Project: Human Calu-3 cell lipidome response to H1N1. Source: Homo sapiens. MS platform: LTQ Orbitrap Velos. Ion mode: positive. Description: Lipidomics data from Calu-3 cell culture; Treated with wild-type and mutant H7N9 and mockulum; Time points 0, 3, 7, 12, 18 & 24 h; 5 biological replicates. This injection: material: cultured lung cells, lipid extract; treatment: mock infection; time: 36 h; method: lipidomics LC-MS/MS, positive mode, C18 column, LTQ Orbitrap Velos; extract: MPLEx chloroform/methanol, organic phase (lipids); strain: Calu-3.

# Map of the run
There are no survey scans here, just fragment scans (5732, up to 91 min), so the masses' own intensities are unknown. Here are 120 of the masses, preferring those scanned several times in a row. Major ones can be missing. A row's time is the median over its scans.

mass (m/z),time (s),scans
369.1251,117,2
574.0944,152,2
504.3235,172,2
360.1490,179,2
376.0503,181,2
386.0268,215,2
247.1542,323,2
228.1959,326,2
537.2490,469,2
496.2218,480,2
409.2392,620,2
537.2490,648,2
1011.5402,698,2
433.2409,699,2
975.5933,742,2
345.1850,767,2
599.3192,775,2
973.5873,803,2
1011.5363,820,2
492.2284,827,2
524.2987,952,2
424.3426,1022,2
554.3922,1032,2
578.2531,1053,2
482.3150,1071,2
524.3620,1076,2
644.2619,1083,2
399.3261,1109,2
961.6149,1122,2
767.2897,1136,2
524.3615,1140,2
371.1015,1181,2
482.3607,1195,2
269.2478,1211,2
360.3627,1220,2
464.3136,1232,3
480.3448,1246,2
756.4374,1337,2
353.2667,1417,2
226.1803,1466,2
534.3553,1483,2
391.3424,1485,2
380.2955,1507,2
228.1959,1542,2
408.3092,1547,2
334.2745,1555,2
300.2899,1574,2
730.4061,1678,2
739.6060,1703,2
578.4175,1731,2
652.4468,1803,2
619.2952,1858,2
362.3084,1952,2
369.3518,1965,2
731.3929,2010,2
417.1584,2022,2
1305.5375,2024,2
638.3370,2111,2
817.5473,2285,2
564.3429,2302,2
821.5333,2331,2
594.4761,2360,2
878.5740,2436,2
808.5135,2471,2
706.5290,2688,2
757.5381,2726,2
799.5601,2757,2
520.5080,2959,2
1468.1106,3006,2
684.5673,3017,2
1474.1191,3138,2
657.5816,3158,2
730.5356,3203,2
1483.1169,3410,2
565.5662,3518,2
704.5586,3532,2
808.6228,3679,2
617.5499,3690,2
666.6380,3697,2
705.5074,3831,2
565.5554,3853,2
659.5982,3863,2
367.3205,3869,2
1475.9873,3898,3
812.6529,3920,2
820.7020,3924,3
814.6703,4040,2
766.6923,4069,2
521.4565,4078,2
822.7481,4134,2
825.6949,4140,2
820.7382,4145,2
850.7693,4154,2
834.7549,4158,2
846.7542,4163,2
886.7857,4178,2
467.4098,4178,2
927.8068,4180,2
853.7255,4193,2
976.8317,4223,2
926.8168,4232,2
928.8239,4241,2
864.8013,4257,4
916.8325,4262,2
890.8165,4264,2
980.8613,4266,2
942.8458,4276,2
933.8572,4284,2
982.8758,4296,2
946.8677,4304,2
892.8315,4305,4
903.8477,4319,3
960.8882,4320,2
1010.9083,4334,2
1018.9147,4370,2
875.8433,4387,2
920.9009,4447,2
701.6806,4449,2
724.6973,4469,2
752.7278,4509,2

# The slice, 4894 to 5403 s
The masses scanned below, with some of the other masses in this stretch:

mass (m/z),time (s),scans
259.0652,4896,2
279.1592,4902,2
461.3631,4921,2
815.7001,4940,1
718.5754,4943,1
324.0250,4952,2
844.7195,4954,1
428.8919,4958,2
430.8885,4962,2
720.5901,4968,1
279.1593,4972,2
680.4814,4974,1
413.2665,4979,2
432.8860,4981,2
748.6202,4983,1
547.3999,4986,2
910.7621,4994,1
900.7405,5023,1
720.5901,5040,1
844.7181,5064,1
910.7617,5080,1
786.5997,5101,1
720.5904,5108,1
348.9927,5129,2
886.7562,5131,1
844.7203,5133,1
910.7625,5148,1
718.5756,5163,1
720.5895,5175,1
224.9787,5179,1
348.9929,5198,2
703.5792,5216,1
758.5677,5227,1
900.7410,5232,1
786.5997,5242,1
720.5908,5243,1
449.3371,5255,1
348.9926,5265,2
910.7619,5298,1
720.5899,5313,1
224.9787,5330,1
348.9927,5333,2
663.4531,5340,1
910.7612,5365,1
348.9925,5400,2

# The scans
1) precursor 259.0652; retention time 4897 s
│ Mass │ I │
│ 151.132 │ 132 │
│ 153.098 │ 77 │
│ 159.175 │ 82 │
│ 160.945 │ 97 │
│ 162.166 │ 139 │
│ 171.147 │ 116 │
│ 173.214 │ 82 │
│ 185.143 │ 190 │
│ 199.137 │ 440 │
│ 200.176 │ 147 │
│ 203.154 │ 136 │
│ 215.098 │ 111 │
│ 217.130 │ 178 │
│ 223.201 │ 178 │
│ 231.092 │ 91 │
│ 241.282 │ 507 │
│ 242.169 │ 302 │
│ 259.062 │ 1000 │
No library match. Formula: undetermined.

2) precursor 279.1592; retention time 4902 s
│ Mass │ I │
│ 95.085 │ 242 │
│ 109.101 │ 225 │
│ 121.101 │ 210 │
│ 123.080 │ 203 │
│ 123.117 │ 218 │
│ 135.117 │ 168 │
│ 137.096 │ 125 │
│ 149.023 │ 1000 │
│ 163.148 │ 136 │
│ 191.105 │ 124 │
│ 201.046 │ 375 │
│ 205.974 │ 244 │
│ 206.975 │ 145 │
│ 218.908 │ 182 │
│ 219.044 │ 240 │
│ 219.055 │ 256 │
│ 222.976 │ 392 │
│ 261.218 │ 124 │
Composition C16H23O4+; not identified further. (p = 0.99). Likely class: Benzene and substituted derivatives.
Peak assignments: 163.148 C12H19+; 149.023 C8H5O3+; 137.096 C9H13O+; 135.117 C10H15+; 123.117 C9H15+; 123.080 C8H11O+; 121.101 C9H13+; 109.101 C8H13+; 95.085 C7H11+
Chance of each structure for C16H22O4 [M+H]+: 7% Dibutyl phthalate, CCCCOC(=O)c1ccccc1C(=O)OCCCC; 3% Octyl hydrogen phthalate, CCCCCCCCOC(=O)c1ccccc1C(=O)O; 90% other

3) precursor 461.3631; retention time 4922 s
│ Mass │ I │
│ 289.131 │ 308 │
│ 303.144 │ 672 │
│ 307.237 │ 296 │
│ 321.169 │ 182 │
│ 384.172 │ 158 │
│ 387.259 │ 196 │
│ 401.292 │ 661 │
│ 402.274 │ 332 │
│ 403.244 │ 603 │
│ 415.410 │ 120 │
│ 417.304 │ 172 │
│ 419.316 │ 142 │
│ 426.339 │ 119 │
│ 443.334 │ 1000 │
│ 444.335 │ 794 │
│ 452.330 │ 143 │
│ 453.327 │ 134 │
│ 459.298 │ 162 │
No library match. Formula: undetermined. Losses from the precursor: NH3 to 444.335, C3H6 to 419.316.

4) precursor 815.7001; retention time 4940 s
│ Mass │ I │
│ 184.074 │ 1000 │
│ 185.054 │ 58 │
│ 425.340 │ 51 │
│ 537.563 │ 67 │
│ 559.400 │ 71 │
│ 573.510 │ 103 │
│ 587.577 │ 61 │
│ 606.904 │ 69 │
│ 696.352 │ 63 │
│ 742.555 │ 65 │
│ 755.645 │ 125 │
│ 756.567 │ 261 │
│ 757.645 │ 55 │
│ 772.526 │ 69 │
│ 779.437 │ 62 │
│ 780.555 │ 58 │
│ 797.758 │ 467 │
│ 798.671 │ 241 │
SM 42:1;O2, C47H95N2O6P, [M+H]+; sphingomyelin by its class-specific fragments.
Peak assignments: 798.671 C47H93NO6P+ loss of NH3; 757.645 C45H90O6P+ loss of C2H6N2; 755.645 C44H88N2O5P+ loss of C3H8O; 587.577 C40H75O2+

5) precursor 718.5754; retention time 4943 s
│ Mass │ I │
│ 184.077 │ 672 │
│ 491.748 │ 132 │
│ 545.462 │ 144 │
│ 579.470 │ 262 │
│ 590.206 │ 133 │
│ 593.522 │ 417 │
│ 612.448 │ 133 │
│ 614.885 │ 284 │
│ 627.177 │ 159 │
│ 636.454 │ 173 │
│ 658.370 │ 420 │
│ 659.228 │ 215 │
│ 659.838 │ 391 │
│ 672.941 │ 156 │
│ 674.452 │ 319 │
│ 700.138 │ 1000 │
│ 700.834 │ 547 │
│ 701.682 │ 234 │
Tentative composition C40H81NO7P+.

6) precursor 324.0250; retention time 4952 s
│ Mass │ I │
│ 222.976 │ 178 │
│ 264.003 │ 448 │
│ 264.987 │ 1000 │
Reads as inorganic or metal-containing ion. This scan alone may not settle the call. (p = 0.78)

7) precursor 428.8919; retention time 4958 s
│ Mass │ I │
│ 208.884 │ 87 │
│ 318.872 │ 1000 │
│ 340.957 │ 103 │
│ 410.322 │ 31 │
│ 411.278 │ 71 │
Composition C9H16Cl6O4P+; not identified further. This scan alone may not settle the call. Much of the strong signal is not assigned to this ion.

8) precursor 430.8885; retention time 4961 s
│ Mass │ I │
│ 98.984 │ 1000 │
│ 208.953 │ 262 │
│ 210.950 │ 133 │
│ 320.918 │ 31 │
Reads as inorganic or metal-containing ion. (p = 0.80)

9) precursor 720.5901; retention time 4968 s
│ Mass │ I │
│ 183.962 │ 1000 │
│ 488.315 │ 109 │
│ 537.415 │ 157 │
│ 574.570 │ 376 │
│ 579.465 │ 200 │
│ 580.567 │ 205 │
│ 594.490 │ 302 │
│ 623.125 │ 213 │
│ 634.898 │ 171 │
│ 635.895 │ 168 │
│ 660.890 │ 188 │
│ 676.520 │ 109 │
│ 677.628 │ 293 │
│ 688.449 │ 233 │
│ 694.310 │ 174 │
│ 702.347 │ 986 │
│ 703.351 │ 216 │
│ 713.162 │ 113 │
Tentative composition C40H83NO7P+.

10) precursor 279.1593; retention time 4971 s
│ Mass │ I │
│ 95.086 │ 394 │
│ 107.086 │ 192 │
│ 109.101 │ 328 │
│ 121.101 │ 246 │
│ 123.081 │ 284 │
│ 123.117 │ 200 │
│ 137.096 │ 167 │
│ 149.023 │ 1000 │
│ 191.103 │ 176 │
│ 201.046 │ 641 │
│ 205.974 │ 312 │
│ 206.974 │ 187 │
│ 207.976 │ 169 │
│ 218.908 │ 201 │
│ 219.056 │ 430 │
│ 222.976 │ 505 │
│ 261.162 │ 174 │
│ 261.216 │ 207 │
Composition C16H23O4+; not identified further.

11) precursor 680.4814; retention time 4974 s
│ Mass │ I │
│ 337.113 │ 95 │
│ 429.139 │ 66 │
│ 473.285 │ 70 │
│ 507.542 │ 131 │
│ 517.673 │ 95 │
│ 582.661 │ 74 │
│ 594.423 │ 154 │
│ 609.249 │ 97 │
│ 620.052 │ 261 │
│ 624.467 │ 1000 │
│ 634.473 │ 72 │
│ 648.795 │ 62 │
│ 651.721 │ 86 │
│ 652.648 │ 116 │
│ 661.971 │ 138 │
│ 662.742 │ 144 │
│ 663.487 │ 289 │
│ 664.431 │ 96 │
Tentative composition C42H67NO4P+. This ion alone may not settle the call. (p = 0.73).
Peak assignments: 624.467 C40H65O3P+•

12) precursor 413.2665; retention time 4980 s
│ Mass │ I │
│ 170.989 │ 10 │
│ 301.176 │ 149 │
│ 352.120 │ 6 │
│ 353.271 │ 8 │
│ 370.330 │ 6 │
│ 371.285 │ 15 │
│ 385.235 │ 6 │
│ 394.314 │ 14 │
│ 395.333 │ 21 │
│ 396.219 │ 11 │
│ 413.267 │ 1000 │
C24H38NaO4+; most likely C24H38O4 as [M+Na]+. No structure assigned. (p = 0.70). Likely class: Phenol esters.
Peak assignments: 413.267 C24H38NaO4+ (precursor); 385.235 C22H34NaO4+ loss of C2H4; 301.176 C17H26NaO3+

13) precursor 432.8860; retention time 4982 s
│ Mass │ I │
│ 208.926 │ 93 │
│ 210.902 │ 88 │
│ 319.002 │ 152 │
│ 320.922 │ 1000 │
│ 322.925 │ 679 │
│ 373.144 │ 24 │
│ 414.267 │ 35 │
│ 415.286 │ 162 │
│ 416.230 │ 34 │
Reads as inorganic or metal-containing ion. (p = 0.80)

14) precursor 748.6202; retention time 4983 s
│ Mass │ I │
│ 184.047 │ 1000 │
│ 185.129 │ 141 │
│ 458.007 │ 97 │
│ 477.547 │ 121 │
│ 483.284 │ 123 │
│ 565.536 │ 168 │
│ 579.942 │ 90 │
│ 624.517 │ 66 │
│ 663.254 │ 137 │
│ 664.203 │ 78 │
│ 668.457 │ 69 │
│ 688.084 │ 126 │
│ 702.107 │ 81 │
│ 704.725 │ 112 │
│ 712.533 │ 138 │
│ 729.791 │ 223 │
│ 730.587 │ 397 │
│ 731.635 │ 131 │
Tentative composition C42H87NO7P+.

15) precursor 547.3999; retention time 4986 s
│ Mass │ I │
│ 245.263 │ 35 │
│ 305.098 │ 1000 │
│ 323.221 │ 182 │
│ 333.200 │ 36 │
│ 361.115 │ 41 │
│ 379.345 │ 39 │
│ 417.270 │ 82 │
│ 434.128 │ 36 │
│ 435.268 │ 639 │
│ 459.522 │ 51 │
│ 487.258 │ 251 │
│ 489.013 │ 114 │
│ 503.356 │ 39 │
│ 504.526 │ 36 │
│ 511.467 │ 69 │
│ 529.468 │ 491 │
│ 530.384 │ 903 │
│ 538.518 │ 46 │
Composition C33H55O6+; not identified further. This scan alone may not settle the call. Much of the strong signal is not assigned to this ion.

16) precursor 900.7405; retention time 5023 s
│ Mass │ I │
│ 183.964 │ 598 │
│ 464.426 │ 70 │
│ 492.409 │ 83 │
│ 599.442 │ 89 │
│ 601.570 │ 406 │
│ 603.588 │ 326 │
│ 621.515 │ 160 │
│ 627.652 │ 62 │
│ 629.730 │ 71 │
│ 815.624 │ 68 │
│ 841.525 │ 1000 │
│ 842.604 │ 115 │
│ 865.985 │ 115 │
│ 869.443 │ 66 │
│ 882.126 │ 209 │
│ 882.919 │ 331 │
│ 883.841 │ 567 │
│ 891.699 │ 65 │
Tentative composition C52H103NO8P+. This scan alone may not settle the call.

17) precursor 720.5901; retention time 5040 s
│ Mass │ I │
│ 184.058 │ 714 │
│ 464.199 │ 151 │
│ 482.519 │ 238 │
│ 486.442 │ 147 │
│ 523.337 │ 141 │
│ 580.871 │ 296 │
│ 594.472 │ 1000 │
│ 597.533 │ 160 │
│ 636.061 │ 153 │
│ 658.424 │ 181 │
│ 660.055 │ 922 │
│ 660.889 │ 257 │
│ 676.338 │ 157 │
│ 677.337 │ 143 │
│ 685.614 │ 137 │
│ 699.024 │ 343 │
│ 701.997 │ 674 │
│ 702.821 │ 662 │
Tentative composition C40H83NO7P+. This scan alone may not settle the call.

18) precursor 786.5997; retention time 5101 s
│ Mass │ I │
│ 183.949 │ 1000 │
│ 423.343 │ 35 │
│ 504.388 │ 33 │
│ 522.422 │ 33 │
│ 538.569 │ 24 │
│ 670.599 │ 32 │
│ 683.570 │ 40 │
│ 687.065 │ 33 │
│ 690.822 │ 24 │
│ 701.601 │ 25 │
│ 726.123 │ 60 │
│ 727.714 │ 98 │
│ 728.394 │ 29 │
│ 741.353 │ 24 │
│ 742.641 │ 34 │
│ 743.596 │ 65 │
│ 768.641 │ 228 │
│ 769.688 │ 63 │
Tentative composition C44H85NO8P+. Much of the strong signal is not assigned to this ion.

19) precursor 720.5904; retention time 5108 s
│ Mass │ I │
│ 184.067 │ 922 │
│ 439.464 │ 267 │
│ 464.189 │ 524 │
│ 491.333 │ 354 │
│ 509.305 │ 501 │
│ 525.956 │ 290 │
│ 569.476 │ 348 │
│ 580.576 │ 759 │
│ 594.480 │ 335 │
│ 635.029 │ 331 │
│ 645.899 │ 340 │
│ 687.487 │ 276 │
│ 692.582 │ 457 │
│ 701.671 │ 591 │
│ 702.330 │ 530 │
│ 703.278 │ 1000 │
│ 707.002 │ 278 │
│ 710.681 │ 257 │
Tentative composition C40H83NO7P+. This scan alone may not settle the call.

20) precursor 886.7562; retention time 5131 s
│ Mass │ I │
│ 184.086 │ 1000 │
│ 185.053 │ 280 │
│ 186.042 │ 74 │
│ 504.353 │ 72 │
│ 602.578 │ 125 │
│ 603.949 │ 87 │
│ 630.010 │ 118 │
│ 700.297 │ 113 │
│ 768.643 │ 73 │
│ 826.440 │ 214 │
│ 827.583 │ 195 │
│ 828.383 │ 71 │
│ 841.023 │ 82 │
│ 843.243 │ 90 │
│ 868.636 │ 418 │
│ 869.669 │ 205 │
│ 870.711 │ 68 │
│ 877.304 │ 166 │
Tentative composition C52H103NO7P+. What was isolated is the M+2 isotope of that ion.

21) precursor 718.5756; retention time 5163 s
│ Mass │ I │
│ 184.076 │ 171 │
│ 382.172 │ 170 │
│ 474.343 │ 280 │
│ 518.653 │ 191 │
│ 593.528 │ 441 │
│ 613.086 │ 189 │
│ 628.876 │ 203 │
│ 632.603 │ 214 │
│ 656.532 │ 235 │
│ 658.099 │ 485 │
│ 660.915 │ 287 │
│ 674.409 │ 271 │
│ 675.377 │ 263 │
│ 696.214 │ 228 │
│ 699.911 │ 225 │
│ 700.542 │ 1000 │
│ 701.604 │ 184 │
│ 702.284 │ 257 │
Likely the lipid PC O-32:1 (C40H80NO7P, [M+H]+).

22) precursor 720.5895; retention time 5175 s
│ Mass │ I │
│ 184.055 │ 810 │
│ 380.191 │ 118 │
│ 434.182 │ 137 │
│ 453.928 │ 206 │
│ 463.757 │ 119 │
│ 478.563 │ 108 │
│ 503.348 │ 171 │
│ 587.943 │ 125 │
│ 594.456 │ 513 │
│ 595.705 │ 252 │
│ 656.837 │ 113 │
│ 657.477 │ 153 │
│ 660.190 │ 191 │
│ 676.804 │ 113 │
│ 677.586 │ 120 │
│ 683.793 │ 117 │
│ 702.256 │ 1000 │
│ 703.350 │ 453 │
Tentative composition C40H83NO7P+.

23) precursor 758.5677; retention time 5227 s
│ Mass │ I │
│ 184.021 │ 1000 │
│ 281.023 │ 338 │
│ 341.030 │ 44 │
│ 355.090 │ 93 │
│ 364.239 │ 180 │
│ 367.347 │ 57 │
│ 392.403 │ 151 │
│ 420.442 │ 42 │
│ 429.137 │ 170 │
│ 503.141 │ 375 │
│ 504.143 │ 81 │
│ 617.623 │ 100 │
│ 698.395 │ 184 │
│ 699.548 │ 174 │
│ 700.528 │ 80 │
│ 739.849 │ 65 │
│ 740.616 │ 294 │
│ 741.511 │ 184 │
Tentative composition C42H81NO8P+.

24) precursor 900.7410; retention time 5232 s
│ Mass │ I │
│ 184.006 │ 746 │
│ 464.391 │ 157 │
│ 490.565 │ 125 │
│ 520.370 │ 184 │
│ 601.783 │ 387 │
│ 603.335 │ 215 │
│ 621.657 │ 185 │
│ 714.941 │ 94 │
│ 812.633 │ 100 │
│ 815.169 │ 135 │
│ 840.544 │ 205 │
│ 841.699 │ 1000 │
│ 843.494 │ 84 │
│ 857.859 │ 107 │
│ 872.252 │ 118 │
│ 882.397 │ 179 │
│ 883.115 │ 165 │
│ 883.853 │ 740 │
Tentative composition C52H103NO8P+.

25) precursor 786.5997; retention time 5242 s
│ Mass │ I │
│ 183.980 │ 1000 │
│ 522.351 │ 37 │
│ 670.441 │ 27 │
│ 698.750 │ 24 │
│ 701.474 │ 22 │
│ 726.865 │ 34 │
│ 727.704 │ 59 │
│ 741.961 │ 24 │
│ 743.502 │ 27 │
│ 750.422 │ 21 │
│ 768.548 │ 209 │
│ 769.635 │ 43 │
Tentative composition C44H85NO8P+. (p = 0.58) Likely class: Glycerophospholipids.

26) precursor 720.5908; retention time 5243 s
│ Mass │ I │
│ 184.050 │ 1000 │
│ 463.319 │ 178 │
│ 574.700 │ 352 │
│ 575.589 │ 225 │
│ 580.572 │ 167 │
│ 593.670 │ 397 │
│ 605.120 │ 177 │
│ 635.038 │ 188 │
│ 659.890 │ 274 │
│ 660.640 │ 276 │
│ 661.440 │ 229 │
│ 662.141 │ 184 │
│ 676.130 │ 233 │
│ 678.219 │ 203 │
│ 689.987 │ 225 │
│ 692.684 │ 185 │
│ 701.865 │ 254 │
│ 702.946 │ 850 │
Tentative composition C40H83NO7P+.

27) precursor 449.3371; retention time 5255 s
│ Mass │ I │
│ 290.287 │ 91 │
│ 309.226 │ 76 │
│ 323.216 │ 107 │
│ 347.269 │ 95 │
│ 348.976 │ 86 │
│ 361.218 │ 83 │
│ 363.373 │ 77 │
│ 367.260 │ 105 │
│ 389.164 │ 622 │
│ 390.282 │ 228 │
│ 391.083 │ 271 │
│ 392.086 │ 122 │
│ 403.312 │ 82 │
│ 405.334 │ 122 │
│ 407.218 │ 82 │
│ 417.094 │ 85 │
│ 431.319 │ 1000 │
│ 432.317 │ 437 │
Tentative composition C26H45N2O4+.

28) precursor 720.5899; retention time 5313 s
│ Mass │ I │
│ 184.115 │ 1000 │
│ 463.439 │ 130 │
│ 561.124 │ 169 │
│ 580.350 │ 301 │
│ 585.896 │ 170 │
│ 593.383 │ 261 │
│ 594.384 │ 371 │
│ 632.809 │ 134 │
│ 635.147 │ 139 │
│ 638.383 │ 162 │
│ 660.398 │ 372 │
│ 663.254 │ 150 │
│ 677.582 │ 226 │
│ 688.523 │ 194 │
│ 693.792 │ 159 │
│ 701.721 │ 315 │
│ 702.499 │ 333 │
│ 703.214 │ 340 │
Tentative composition C40H83NO7P+.

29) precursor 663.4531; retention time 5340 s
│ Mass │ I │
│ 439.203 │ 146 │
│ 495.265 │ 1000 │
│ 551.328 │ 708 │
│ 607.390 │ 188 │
Level 2: Tris(2,4-di-tert-butylphenyl)phosphate | C42H63O4P | [M+H]+ | CC(C)(C)c1ccc(OP(=O)(Oc2ccc(C(C)(C)C)cc2C(C)(C)C)Oc2ccc(C(C)(C)C)cc2C(C)(C)C)c(C(C)(C)C)c1. Class: Organic acids and derivatives / Organic phosphoric acids and derivatives.
Peak assignments: 607.390 C38H56O4P+ loss of C4H8; 551.328 C34H48O4P+; 495.265 C30H40O4P+; 439.203 C26H32O4P+

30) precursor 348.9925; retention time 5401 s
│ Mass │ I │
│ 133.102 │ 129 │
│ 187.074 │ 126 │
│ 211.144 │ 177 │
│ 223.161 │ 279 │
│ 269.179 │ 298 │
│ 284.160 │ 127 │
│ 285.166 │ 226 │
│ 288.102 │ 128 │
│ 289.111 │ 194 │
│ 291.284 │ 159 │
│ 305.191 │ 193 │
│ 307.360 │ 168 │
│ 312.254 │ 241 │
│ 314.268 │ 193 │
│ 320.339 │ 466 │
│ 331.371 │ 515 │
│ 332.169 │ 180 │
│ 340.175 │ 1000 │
Reads as inorganic or metal-containing ion. This scan alone may not settle the call. (p = 0.78)

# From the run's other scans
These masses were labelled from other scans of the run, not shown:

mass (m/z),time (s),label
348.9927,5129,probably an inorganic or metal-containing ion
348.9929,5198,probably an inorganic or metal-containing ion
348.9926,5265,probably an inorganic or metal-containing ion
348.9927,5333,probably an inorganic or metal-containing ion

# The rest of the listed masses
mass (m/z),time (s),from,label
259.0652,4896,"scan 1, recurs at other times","unlabelled (perhaps background, or a peak's tail)"
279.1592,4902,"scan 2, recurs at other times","C16H23O4+ (perhaps background, or a peak's tail)"
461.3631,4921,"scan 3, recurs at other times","unlabelled (perhaps background, or a peak's tail)"
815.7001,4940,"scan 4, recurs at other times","SM 42:1;O2, C47H95N2O6P [M+H]+ (perhaps background, or a peak's tail)"
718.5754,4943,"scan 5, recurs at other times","tentatively C40H81NO7P+ (perhaps background, or a peak's tail)"
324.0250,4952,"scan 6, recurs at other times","probably an inorganic or metal-containing ion (perhaps background, or a peak's tail)"
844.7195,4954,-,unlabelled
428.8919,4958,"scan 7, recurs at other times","probably C9H16Cl6O4P+ (the spectrum may be mixed) (perhaps background, or a peak's tail)"
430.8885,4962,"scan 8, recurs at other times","probably an inorganic or metal-containing ion (perhaps background, or a peak's tail)"
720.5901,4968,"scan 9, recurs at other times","tentatively C40H83NO7P+ (perhaps background, or a peak's tail)"
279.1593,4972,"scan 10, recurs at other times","probably C16H23O4+ (perhaps background, or a peak's tail)"
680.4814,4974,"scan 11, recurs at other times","tentatively C42H67NO4P+ (perhaps background, or a peak's tail)"
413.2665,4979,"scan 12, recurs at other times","probably C24H38O4 [M+Na]+ (perhaps background, or a peak's tail)"
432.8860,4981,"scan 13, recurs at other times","probably an inorganic or metal-containing ion (perhaps background, or a peak's tail)"
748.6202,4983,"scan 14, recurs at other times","tentatively C42H87NO7P+ (perhaps background, or a peak's tail)"
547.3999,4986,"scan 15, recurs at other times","probably C33H55O6+ (the spectrum may be mixed) (perhaps background, or a peak's tail)"
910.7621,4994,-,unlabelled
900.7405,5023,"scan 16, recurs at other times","tentatively C52H103NO8P+ (perhaps background, or a peak's tail)"
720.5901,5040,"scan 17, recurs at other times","tentatively C40H83NO7P+ (perhaps background, or a peak's tail)"
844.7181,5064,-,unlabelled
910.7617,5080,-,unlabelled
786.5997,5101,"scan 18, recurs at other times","tentatively C44H85NO8P+ (the spectrum may be mixed) (perhaps background, or a peak's tail)"
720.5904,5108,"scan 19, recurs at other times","tentatively C40H83NO7P+ (perhaps background, or a peak's tail)"
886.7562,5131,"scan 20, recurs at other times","perhaps an isotope peak of C52H103NO7P+ (perhaps background, or a peak's tail)"
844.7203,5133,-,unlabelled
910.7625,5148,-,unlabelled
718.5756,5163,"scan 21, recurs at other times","likely PC O-32:1, C40H80NO7P [M+H]+ (perhaps background, or a peak's tail)"
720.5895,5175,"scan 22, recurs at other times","tentatively C40H83NO7P+ (perhaps background, or a peak's tail)"
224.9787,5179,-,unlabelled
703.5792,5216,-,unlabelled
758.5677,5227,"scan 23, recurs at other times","tentatively C42H81NO8P+ (perhaps background, or a peak's tail)"
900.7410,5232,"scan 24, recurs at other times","tentatively C52H103NO8P+ (perhaps background, or a peak's tail)"
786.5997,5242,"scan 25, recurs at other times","tentatively C44H85NO8P+ (perhaps background, or a peak's tail)"
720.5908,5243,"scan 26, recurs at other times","tentatively C40H83NO7P+ (perhaps background, or a peak's tail)"
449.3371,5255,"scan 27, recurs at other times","tentatively C26H45N2O4+ (perhaps background, or a peak's tail)"
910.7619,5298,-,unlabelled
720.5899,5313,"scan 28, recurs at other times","tentatively C40H83NO7P+ (perhaps background, or a peak's tail)"
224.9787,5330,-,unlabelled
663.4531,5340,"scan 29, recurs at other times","putatively Tris(2,4-di-tert-butylphenyl)phosphate, C42H63O4P [M+H]+, usually a lab contaminant (perhaps background, or a peak's tail)"
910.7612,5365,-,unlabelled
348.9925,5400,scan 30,probably an inorganic or metal-containing ion